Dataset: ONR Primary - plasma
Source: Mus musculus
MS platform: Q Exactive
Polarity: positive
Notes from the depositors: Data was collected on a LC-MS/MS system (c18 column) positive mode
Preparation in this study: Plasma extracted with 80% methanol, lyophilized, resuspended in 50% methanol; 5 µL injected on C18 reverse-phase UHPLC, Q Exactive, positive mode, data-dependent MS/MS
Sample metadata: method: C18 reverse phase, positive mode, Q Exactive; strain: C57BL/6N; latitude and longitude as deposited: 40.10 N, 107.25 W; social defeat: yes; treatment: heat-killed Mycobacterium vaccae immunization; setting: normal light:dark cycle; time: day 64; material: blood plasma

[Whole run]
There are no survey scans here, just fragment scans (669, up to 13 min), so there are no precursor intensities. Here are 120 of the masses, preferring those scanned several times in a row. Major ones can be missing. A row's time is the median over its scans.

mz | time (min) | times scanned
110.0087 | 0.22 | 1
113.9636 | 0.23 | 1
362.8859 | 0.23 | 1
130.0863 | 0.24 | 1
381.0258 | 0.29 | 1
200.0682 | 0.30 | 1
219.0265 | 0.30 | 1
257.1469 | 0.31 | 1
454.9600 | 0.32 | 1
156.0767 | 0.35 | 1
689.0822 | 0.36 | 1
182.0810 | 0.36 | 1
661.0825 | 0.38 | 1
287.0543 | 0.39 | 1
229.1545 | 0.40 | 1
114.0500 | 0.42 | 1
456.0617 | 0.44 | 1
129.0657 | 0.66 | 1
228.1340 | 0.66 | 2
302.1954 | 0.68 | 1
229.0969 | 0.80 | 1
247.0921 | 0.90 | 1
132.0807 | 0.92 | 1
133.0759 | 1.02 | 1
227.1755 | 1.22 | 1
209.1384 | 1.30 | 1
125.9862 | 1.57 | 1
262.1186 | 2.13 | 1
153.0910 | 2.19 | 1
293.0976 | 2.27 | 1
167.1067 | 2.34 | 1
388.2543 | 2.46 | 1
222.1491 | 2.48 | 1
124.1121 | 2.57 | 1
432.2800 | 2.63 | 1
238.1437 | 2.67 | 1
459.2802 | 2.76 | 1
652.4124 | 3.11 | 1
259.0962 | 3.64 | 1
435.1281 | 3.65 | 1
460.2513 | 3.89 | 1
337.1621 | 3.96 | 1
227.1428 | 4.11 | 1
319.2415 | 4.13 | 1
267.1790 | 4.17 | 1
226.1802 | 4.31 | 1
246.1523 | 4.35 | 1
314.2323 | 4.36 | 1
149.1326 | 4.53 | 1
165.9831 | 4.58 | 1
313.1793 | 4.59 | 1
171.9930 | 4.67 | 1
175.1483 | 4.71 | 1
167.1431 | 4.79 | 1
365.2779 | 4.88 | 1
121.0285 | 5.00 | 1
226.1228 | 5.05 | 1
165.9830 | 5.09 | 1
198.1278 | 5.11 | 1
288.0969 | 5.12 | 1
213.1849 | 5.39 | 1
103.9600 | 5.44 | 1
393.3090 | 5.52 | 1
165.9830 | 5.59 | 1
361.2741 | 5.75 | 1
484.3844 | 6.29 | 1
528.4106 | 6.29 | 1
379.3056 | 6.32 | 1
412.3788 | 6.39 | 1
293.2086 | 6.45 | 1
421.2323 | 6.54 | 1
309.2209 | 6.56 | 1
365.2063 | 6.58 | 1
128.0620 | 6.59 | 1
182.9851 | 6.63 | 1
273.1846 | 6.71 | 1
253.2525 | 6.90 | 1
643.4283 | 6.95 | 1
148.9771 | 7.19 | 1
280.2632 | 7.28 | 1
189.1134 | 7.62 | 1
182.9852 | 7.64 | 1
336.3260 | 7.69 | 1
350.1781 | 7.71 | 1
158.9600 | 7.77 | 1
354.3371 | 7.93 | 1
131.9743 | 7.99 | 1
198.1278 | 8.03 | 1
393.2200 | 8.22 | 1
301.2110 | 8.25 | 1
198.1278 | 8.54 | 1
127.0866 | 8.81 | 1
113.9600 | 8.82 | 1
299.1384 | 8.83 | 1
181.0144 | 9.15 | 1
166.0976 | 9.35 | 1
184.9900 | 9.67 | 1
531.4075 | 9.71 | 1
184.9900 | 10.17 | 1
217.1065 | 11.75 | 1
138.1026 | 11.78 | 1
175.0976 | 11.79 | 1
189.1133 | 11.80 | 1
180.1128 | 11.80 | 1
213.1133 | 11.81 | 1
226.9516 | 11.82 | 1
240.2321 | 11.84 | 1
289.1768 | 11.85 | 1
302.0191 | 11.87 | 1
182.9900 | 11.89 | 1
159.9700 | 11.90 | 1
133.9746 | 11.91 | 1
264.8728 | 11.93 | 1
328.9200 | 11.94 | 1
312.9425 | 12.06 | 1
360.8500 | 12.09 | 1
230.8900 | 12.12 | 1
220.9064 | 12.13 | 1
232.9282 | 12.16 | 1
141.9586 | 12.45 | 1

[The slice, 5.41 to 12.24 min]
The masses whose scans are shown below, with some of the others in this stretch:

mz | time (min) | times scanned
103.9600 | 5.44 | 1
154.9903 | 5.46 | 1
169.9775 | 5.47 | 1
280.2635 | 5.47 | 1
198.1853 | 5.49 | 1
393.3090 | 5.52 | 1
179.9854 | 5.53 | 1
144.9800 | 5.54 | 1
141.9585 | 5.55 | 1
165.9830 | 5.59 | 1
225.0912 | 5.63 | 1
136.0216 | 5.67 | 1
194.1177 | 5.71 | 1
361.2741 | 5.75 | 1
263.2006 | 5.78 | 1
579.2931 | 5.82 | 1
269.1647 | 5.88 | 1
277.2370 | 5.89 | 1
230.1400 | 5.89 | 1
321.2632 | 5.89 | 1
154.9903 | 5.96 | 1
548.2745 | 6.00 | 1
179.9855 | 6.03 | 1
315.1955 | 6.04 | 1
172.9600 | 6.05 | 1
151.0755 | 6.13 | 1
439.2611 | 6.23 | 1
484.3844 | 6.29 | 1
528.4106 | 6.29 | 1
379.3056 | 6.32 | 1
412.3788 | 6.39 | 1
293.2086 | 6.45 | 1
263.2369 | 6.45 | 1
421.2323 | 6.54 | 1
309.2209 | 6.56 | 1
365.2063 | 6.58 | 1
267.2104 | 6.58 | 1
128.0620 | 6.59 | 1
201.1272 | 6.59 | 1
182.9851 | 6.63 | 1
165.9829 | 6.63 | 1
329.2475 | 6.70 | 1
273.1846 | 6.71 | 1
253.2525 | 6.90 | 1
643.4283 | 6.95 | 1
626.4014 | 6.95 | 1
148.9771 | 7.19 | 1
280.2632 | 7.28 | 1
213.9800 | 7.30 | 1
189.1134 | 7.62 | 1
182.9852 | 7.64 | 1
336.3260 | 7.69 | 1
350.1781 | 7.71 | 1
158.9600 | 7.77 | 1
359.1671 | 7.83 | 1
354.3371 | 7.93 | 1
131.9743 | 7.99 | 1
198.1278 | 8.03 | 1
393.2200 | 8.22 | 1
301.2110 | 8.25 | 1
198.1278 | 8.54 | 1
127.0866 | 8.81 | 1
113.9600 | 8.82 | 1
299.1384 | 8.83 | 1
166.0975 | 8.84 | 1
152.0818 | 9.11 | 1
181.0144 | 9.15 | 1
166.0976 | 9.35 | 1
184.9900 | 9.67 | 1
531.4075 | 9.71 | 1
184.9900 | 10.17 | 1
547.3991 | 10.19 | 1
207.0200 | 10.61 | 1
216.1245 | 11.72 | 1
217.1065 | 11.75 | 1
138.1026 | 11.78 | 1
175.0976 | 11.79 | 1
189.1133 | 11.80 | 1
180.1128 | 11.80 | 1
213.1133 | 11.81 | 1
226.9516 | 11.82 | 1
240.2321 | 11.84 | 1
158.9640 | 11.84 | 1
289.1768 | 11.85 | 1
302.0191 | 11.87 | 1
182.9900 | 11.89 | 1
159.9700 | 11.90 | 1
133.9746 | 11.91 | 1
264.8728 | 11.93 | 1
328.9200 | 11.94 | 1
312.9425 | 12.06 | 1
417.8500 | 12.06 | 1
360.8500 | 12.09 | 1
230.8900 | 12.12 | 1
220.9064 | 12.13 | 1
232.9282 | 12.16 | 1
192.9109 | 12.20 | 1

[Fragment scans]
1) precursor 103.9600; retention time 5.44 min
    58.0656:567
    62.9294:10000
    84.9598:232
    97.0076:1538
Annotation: Likely inorganic or metal-containing ion.

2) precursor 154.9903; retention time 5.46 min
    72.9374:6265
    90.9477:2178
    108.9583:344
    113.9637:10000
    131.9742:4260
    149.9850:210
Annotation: Likely inorganic or metal-containing ion.

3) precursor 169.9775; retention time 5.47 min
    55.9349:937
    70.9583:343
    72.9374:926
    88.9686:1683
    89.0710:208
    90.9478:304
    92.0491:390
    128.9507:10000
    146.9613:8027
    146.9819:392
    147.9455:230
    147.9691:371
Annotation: Likely inorganic or metal-containing ion.

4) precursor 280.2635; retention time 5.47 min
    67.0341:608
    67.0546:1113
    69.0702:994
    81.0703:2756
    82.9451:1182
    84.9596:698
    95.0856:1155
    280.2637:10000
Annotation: Ion formula C18H34NO+; adduct and structure open.
Assigned peaks:
- 67.0546 C5H7+
- 69.0702 C5H9+
- 81.0703 C6H9+
- 95.0856 C7H11+
- 280.2637 precursor

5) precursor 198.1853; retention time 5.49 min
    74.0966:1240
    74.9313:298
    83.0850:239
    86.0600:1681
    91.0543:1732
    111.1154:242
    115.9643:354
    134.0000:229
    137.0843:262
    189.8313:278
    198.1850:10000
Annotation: Ion C12H24NO+, likely [M+H]+ of C12H23NO; structure open.
Assigned peaks:
- 74.0966 C4H12N+
- 83.0850 C6H11+
- 86.0600 C4H8NO+
- 91.0543 C7H7+
- 198.1850 precursor

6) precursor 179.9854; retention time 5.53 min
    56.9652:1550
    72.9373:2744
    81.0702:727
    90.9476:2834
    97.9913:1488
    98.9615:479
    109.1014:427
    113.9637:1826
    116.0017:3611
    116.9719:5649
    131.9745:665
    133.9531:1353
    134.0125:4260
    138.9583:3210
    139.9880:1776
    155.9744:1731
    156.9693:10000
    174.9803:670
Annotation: Reads as iron adduct ion (FeC5H6N3O+).

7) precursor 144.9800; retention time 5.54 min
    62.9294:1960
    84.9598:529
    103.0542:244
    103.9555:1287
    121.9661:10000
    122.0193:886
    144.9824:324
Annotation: Likely inorganic or metal-containing ion.

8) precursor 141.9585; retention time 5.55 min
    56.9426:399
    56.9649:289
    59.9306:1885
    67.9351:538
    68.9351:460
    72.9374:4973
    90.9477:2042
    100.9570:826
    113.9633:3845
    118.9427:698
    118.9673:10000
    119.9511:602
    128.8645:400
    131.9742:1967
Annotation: Likely inorganic or metal-containing ion.

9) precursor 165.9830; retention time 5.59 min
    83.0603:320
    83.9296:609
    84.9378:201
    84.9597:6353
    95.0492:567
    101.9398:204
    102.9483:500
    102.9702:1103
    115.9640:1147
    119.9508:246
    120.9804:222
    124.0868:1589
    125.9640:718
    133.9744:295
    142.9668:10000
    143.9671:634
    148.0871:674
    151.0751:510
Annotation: Likely inorganic or metal-containing ion.

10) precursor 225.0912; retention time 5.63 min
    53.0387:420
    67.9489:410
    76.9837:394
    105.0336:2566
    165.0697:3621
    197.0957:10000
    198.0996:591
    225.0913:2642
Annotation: [M+H-H2O]+ of C15H14O3; best candidate, uncertain: methyl 2-hydroxy-2,2-diphenylacetate, COC(=O)C(O)(c1ccccc1)c1ccccc1.
Assigned peaks:
- 53.0387 C4H5+
- 105.0336 C7H5O+
- 165.0697 C13H9+ (loss of C2H4O2)
- 197.0957 C14H13O+ (loss of CO)
- 225.0913 precursor
Structure candidates for C15H14O3 [M+H-H2O]+, most likely first:
- methyl 2-hydroxy-2,2-diphenylacetate, COC(=O)C(O)(c1ccccc1)c1ccccc1 (0.69)
- something else (0.31)

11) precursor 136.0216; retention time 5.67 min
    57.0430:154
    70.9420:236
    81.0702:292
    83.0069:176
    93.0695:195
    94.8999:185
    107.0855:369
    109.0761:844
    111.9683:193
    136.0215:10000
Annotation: Formula: undetermined. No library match.

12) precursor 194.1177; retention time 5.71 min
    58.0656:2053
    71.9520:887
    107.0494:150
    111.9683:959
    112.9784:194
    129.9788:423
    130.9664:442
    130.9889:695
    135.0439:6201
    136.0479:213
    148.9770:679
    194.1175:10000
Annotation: Ion C11H16NO2+, likely [M]+ of C11H16NO2; structure open.
Assigned peaks:
- 58.0656 C3H8N+
- 135.0439 C8H7O2+ (loss of C3H9N)
- 194.1175 precursor
Structure candidates for C11H16NO2 [M]+, most likely first:
- (4-carboxyphenyl)methyl-trimethylazanium, C[N+](C)(C)Cc1ccc(C(=O)O)cc1 (0.48)
- (3-carboxyphenyl)methyl-trimethylazanium, C[N+](C)(C)Cc1cccc(C(=O)O)c1 (0.03)
- something else (0.49)

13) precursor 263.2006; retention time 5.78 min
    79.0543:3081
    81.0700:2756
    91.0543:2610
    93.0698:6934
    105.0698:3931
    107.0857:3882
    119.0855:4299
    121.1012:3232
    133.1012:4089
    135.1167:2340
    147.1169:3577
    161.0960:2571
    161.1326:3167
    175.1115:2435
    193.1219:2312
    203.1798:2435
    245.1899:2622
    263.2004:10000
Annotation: Ion formula C17H27O2+; adduct and structure open.
Assigned peaks:
- 79.0543 C6H7+
- 81.0700 C6H9+
- 91.0543 C7H7+
- 93.0698 C7H9+
- 105.0698 C8H9+
- 107.0857 C8H11+
- 119.0855 C9H11+
- 121.1012 C9H13+
- 133.1012 C10H13+
- 135.1167 C10H15+
- 147.1169 C11H15+
- 161.0960 C11H13O+
- 161.1326 C12H17+
- 175.1115 C12H15O+ (loss of C5H12O)
- 193.1219 C12H17O2+ (loss of C5H10)
- 203.1798 C15H23+ (loss of C2H4O2)
- 245.1899 C17H25O+ (loss of H2O)
- 263.2004 precursor

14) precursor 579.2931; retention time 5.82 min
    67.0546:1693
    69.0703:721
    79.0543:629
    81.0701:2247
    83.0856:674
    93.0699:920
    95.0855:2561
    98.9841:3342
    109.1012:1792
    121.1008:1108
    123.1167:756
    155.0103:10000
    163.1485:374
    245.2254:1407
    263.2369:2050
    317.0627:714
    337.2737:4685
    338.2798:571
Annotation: Tentative composition C27H48O11P+.
Assigned peaks:
- 67.0546 C5H7+
- 69.0703 C5H9+
- 79.0543 C6H7+
- 81.0701 C6H9+
- 83.0856 C6H11+
- 93.0699 C7H9+
- 95.0855 C7H11+
- 98.9841 H4O4P+
- 109.1012 C8H13+
- 121.1008 C9H13+
- 123.1167 C9H15+
- 155.0103 C3H8O5P+
- 245.2254 C18H29+
- 263.2369 C18H31O+
- 317.0627 C9H18O10P+
- 337.2737 C21H37O3+

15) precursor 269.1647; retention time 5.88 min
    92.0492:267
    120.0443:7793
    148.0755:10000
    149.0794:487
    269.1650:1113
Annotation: C17H20N2O, seen as [M+H]+; assigned to 1,3-diethyldiphenylurea, CCN(C(=O)N(CC)c1ccccc1)c1ccccc1.
Assigned peaks:
- 120.0443 C7H6NO+
- 148.0755 C9H10NO+ (*C(=O)N(CC)c1ccccc1)
- 269.1650 precursor
Structure candidates for C17H20N2O [M+H]+, most likely first:
- 1,3-diethyldiphenylurea, CCN(C(=O)N(CC)c1ccccc1)c1ccccc1 (0.94)
- something else (0.06)

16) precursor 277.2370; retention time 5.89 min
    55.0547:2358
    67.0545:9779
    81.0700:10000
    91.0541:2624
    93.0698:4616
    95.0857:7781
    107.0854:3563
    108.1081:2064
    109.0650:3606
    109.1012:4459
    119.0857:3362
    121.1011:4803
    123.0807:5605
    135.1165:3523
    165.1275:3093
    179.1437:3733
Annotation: Ion C15H33O4+, likely [M+H]+ of C15H32O4; structure open. This scan alone may not settle the call.
Assigned peaks:
- 55.0547 C4H7+
- 67.0545 C5H7+
- 81.0700 C6H9+
- 91.0541 C7H7+
- 93.0698 C7H9+
- 95.0857 C7H11+
- 107.0854 C8H11+
- 109.0650 C7H9O+
- 109.1012 C8H13+
- 119.0857 C9H11+
- 121.1011 C9H13+
- 123.0807 C8H11O+
- 135.1165 C10H15+
- 179.1437 C12H19O+

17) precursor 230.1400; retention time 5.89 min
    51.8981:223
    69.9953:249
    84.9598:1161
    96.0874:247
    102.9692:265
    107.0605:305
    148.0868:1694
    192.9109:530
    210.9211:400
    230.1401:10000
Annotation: Tentative composition C12H16N5+. This scan alone may not settle the call.

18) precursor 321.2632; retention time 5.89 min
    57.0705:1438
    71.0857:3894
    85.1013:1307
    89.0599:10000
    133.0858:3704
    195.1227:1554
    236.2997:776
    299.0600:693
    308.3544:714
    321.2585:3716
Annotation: Ion C17H37O5+, likely [M+H]+ of C17H36O5; structure open. Class: Organooxygen compounds.
Assigned peaks:
- 57.0705 C4H9+
- 71.0857 C5H11+
- 85.1013 C6H13+
- 195.1227 C8H19O5+

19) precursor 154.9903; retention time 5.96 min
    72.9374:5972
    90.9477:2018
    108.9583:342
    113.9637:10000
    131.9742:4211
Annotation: Likely inorganic or metal-containing ion.

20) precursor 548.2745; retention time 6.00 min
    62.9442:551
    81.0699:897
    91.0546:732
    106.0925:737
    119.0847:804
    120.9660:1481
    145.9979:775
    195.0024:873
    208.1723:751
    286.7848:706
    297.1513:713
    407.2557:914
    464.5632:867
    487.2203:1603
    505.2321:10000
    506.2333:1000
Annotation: Likely the lipid LPE 22:6 (C27H44NO7P, [M+Na]+).
Assigned peaks:
- 81.0699 C6H9+
- 91.0546 C7H7+
- 119.0847 C9H11+
- 145.9979 C2H6NNaO3P+
- 195.0024 C3H9NaO6P+
- 487.2203 C25H37NaO6P+ (loss of C2H7NO)
- 505.2321 C25H39NaO7P+ (loss of C2H5N)

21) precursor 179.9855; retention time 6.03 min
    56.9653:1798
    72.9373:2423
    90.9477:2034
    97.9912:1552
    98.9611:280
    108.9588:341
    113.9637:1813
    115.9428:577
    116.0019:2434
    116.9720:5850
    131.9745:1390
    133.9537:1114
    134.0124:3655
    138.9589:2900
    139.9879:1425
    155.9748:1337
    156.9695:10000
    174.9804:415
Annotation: Reads as iron adduct ion (FeC5H6N3O+).

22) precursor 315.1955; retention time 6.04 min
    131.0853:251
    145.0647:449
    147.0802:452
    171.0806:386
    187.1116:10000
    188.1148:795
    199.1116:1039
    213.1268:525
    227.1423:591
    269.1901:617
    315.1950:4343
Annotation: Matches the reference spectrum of 1,4a-dimethyl-9-oxo-7-propan-2-yl-3,4,10,10a-tetrahydro-2H-phenanthrene-1-carboxylic acid. Formula C20H26O3, ion [M+H]+, structure CC(C)c1ccc2c(c1)C(=O)CC1C(C)(C(=O)O)CCCC21C.
Assigned peaks:
- 131.0853 C10H11+
- 145.0647 C10H9O+
- 147.0802 C10H11O+
- 171.0806 C12H11O+
- 187.1116 C13H15O+
- 199.1116 C14H15O+
- 213.1268 C15H17O+
- 227.1423 C16H19O+ (loss of C4H8O2)
- 269.1901 C19H25O+ (loss of CH2O2)
- 315.1950 precursor

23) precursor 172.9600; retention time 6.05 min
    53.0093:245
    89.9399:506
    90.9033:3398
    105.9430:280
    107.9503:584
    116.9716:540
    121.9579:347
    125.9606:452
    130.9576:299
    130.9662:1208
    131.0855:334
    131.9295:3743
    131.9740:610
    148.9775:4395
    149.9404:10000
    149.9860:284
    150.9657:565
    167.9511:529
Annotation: Likely inorganic or metal-containing ion.

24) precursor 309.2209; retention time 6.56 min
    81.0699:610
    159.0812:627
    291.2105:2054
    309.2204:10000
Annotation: Ion formula C22H29O+; adduct and structure open.
Assigned peaks:
- 81.0699 C6H9+
- 159.0812 C11H11O+
- 291.2105 C22H27+ (loss of H2O)
- 309.2204 precursor
Structure candidates for C22H28O [M+H]+, most likely first:
- OC12C3CC4CC5C3CC36CC7CC8C(CC1(C4)C5C83)C(C7)C62 (0.07)
- OC12CC3CC4C1CC15CC6CC7C8CC(C3)(C4C71)C2C5C8C6 (0.06)
- OC12CC34CC5CC6C7CC89CC(CC1C8C63)CC2C9C4C7C5 (0.03)
- something else (0.84)

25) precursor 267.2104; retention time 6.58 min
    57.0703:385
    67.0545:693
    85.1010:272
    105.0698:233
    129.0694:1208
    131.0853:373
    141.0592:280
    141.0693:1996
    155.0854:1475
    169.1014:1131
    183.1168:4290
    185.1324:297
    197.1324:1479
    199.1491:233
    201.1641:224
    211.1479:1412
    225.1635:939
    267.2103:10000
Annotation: Ion formula C20H27+; adduct and structure open.
Assigned peaks:
- 57.0703 C4H9+
- 67.0545 C5H7+
- 85.1010 C6H13+
- 105.0698 C8H9+
- 129.0694 C10H9+
- 131.0853 C10H11+
- 141.0693 C11H9+
- 155.0854 C12H11+
- 169.1014 C13H13+ (loss of C7H14)
- 183.1168 C14H15+ (loss of C6H12)
- 185.1324 C14H17+ (loss of C6H10)
- 197.1324 C15H17+ (loss of C5H10)
- 201.1641 C15H21+ (loss of C5H6)
- 211.1479 C16H19+ (loss of C4H8)
- 225.1635 C17H21+ (loss of C3H6)
- 267.2103 precursor
Structure candidates for C20H28O [M+H-H2O]+, most likely first:
- Dehydroabietal, CC(C)c1ccc2c(c1)CCC1C(C)(C=O)CCCC21C (0.22)
- something else (0.78)

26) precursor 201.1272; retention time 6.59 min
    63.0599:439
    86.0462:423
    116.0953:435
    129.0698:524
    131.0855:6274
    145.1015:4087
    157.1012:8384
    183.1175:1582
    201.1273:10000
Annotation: Ion formula C14H17O+; adduct and structure open.
Assigned peaks:
- 129.0698 C10H9+ (loss of C4H8O)
- 131.0855 C10H11+ (loss of C4H6O)
- 145.1015 C11H13+ (loss of C3H4O)
- 157.1012 C12H13+ (loss of C2H4O)
- 183.1175 C14H15+ (loss of H2O)
- 201.1273 precursor

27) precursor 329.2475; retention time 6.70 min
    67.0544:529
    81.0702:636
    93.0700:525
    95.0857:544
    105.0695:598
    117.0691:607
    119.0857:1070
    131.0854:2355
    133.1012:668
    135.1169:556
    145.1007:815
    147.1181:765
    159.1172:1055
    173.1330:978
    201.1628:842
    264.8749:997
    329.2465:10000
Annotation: Ion formula C22H33O2+; adduct and structure open.
Assigned peaks:
- 67.0544 C5H7+
- 81.0702 C6H9+
- 93.0700 C7H9+
- 95.0857 C7H11+
- 105.0695 C8H9+
- 117.0691 C9H9+
- 119.0857 C9H11+
- 131.0854 C10H11+
- 133.1012 C10H13+
- 135.1169 C10H15+
- 145.1007 C11H13+
- 159.1172 C12H15+
- 173.1330 C13H17+
- 201.1628 C15H21+
- 329.2465 precursor

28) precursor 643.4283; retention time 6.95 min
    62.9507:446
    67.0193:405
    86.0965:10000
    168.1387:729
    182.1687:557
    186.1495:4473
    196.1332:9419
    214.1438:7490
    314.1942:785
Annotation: Tentatively CCC1OC(=O)C(C(C)C)N(C)C(=O)C(C(C)C)OC(=O)C(C(C)C)N(C)C(=O)C(C(C)C)OC(=O)C(C(C)C)N(C)C1=O or a related isomer (C32H55N3O9, [M+NH4]+). Class: Peptidomimetics.
Assigned peaks:
- 86.0965 C5H12N+
- 168.1387 C10H18NO+
- 186.1495 C10H20NO2+
- 196.1332 C11H18NO2+
- 214.1438 C11H20NO3+
Structure candidates for C32H55N3O9 [M+NH4]+, most likely first:
- CCC1OC(=O)C(C(C)C)N(C)C(=O)C(C(C)C)OC(=O)C(C(C)C)N(C)C(=O)C(C(C)C)OC(=O)C(C(C)C)N(C)C1=O (0.20)
- enniatin B2, CC(C)C1NC(=O)C(C(C)C)OC(=O)C(C(C)C)N(C)C(=O)C(C(C)C)OC(=O)C(C(C)C)N(C)C(=O)C(C(C)C)OC1=O (0.16)
- enniatin K1, CCC1C(=O)OC(C(C)C)C(=O)N(C)C(C(C)C)C(=O)OC(C(C)C)C(=O)N(C)C(C(C)C)C(=O)OC(C(C)C)C(=O)N1C (0.10)
- something else (0.54)

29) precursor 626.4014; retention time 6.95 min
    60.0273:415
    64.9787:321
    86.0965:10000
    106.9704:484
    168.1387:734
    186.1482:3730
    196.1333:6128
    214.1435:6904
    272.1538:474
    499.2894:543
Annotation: Appears at about the same time as scan 28, and together they fit one molecule, C32H55N3O9, as [M+NH4]+ there and [M+H]+ here. Tentatively CCC1OC(=O)C(C(C)C)N(C)C(=O)C(C(C)C)OC(=O)C(C(C)C)N(C)C(=O)C(C(C)C)OC(=O)C(C(C)C)N(C)C1=O or a related isomer (C32H55N3O9, [M+H]+).
Assigned peaks:
- 86.0965 C5H12N+
- 168.1387 C10H18NO+
- 186.1482 C10H20NO2+
- 196.1333 C11H18NO2+
- 214.1435 C11H20NO3+
- 499.2894 C26H43O9+
Structure candidates for C32H55N3O9 [M+H]+, most likely first:
- CCC1OC(=O)C(C(C)C)N(C)C(=O)C(C(C)C)OC(=O)C(C(C)C)N(C)C(=O)C(C(C)C)OC(=O)C(C(C)C)N(C)C1=O (0.12)
- enniatin K1, CCC1C(=O)OC(C(C)C)C(=O)N(C)C(C(C)C)C(=O)OC(C(C)C)C(=O)N(C)C(C(C)C)C(=O)OC(C(C)C)C(=O)N1C (0.08)
- enniatin B2, CC(C)C1NC(=O)C(C(C)C)OC(=O)C(C(C)C)N(C)C(=O)C(C(C)C)OC(=O)C(C(C)C)N(C)C(=O)C(C(C)C)OC1=O (0.06)
- something else (0.74)

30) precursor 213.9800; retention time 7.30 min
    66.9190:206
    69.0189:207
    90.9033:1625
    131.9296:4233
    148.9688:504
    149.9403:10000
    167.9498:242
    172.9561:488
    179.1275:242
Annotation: Likely inorganic or metal-containing ion.

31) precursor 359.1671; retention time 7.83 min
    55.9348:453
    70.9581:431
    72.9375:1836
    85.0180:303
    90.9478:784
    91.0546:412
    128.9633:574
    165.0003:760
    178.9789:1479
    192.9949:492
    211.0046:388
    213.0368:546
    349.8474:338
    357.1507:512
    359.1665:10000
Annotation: Reads as iron adduct ion (FeC17H34NOCl+).

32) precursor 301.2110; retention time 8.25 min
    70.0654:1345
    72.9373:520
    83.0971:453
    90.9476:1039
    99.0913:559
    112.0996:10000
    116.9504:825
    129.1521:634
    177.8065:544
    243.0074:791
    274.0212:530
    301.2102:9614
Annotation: Fragments with one fitting formula: 99.0913 C5H11N2+, 70.0654 C4H8N+. Candidate ion formulas, none certain: C15H29N2O4+, score 0.10. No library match.

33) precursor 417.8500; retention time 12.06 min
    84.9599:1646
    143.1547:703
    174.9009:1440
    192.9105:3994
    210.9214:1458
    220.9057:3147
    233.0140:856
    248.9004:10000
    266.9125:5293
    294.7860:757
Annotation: Likely inorganic or metal-containing ion.

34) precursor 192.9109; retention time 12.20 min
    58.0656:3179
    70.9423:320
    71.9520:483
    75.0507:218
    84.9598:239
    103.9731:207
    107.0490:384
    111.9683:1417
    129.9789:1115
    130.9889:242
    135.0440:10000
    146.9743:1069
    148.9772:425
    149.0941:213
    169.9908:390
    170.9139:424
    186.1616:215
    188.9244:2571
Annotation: Likely inorganic or metal-containing ion. This scan alone may not settle the call.

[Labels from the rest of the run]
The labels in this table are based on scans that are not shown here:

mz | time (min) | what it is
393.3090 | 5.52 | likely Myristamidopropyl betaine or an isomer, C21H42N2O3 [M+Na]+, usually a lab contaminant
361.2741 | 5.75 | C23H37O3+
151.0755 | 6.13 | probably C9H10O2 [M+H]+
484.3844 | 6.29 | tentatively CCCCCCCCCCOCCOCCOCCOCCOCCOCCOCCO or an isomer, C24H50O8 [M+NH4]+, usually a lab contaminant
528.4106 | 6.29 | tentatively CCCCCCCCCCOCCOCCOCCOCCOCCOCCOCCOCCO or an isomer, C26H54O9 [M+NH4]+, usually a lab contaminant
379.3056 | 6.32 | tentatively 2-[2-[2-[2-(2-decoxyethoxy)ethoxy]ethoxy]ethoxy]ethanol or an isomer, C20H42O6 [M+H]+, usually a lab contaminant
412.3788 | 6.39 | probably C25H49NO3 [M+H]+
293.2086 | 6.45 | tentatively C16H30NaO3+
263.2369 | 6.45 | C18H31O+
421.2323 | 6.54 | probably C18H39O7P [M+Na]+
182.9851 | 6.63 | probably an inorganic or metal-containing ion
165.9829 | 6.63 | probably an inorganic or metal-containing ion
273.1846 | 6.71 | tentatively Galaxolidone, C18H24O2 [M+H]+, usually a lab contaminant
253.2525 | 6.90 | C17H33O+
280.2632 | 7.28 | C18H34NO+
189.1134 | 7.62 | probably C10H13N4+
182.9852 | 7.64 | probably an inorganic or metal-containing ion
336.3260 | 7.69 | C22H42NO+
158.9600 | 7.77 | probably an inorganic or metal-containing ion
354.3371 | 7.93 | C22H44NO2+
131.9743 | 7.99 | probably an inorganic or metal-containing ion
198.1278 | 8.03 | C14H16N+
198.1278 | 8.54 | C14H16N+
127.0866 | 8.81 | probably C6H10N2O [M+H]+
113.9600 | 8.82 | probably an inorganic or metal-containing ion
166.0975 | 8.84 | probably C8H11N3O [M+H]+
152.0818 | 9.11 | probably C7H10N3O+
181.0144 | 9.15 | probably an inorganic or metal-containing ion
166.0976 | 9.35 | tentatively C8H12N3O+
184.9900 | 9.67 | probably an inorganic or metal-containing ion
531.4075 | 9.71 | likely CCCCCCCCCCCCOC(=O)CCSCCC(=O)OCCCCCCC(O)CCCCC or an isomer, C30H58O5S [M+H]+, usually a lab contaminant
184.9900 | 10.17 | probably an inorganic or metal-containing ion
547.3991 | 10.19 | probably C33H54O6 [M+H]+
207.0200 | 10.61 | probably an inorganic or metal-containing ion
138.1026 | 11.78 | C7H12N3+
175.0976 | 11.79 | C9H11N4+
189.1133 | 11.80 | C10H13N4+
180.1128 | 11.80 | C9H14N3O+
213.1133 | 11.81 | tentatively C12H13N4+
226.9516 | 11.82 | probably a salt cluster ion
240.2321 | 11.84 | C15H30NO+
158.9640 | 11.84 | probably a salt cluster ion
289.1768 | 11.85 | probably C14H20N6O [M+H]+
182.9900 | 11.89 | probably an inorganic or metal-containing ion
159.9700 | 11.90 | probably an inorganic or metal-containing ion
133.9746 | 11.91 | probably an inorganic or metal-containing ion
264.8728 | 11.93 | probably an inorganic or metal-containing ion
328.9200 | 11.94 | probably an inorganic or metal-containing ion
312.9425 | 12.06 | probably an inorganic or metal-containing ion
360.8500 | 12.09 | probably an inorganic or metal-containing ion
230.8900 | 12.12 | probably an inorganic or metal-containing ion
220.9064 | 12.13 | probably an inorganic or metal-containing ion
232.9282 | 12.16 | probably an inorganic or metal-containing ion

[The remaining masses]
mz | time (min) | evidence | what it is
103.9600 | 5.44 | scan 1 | probably an inorganic or metal-containing ion
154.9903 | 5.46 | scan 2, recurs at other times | probably an inorganic or metal-containing ion (perhaps background, or a peak's tail)
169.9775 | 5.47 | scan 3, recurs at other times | probably an inorganic or metal-containing ion (perhaps background, or a peak's tail)
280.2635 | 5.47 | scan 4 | C18H34NO+
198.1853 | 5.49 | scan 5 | probably C12H23NO [M+H]+
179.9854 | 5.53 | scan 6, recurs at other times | probably an iron adduct ion (perhaps background, or a peak's tail)
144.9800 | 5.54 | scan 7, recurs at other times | probably an inorganic or metal-containing ion (perhaps background, or a peak's tail)
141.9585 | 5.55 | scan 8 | probably an inorganic or metal-containing ion
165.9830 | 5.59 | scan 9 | probably an inorganic or metal-containing ion
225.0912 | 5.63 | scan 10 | tentatively methyl 2-hydroxy-2,2-diphenylacetate, C15H14O3 [M+H-H2O]+
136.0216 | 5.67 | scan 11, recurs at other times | unlabelled (perhaps background, or a peak's tail)
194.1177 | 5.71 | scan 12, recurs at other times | probably C11H16NO2 [M]+ (perhaps background, or a peak's tail)
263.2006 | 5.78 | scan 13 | C17H27O2+
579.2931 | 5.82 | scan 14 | tentatively C27H48O11P+
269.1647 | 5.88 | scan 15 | 1,3-diethyldiphenylurea, C17H20N2O [M+H]+, usually a lab contaminant
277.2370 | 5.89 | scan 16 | probably C15H32O4 [M+H]+
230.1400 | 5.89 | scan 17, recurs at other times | tentatively C12H16N5+ (perhaps background, or a peak's tail)
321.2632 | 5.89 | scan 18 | probably C17H36O5 [M+H]+
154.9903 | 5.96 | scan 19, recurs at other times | probably an inorganic or metal-containing ion (perhaps background, or a peak's tail)
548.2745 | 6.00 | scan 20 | likely LPE 22:6, C27H44NO7P [M+Na]+
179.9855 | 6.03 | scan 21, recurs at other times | probably an iron adduct ion (perhaps background, or a peak's tail)
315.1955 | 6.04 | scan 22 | putatively 1,4a-dimethyl-9-oxo-7-propan-2-yl-3,4,10,10a-tetrahydro-2H-phenanthrene-1-carboxylic acid, C20H26O3 [M+H]+
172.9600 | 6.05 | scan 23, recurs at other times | probably an inorganic or metal-containing ion (perhaps background, or a peak's tail)
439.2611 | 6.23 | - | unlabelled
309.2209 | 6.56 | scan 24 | C22H29O+
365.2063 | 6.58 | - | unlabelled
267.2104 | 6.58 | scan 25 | C20H27+
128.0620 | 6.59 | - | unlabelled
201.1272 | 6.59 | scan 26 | C14H17O+
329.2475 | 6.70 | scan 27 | C22H33O2+
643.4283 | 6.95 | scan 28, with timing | probably [M+NH4]+ of the molecule that gives 626.4014 (C32H55N3O9)
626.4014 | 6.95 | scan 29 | tentatively CCC1OC(=O)C(C(C)C)N(C)C(=O)C(C(C)C)OC(=O)C(C(C)C)N(C)C(=O)C(C(C)C)OC(=O)C(C(C)C)N(C)C1=O or an isomer, C32H55N3O9 [M+H]+
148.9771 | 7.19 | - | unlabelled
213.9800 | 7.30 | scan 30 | probably an inorganic or metal-containing ion
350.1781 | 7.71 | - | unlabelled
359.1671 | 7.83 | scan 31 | probably an iron adduct ion
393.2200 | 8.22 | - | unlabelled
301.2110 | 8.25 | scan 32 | unlabelled
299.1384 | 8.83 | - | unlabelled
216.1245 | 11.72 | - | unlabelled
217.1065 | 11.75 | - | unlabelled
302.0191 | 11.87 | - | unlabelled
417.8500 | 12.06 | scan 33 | probably an inorganic or metal-containing ion
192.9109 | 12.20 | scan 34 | probably an inorganic or metal-containing ion

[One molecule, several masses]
- At 6.95 min, 2 masses probably come from one molecule, tentatively CCC1OC(=O)C(C(C)C)N(C)C(=O)C(C(C)C)OC(=O)C(C(C)C)N(C)C(=O)C(C(C)C)OC(=O)C(C(C)C)N(C)C1=O or an isomer (C32H55N3O9): 626.4014 [M+H]+ and 643.4283 [M+NH4]+.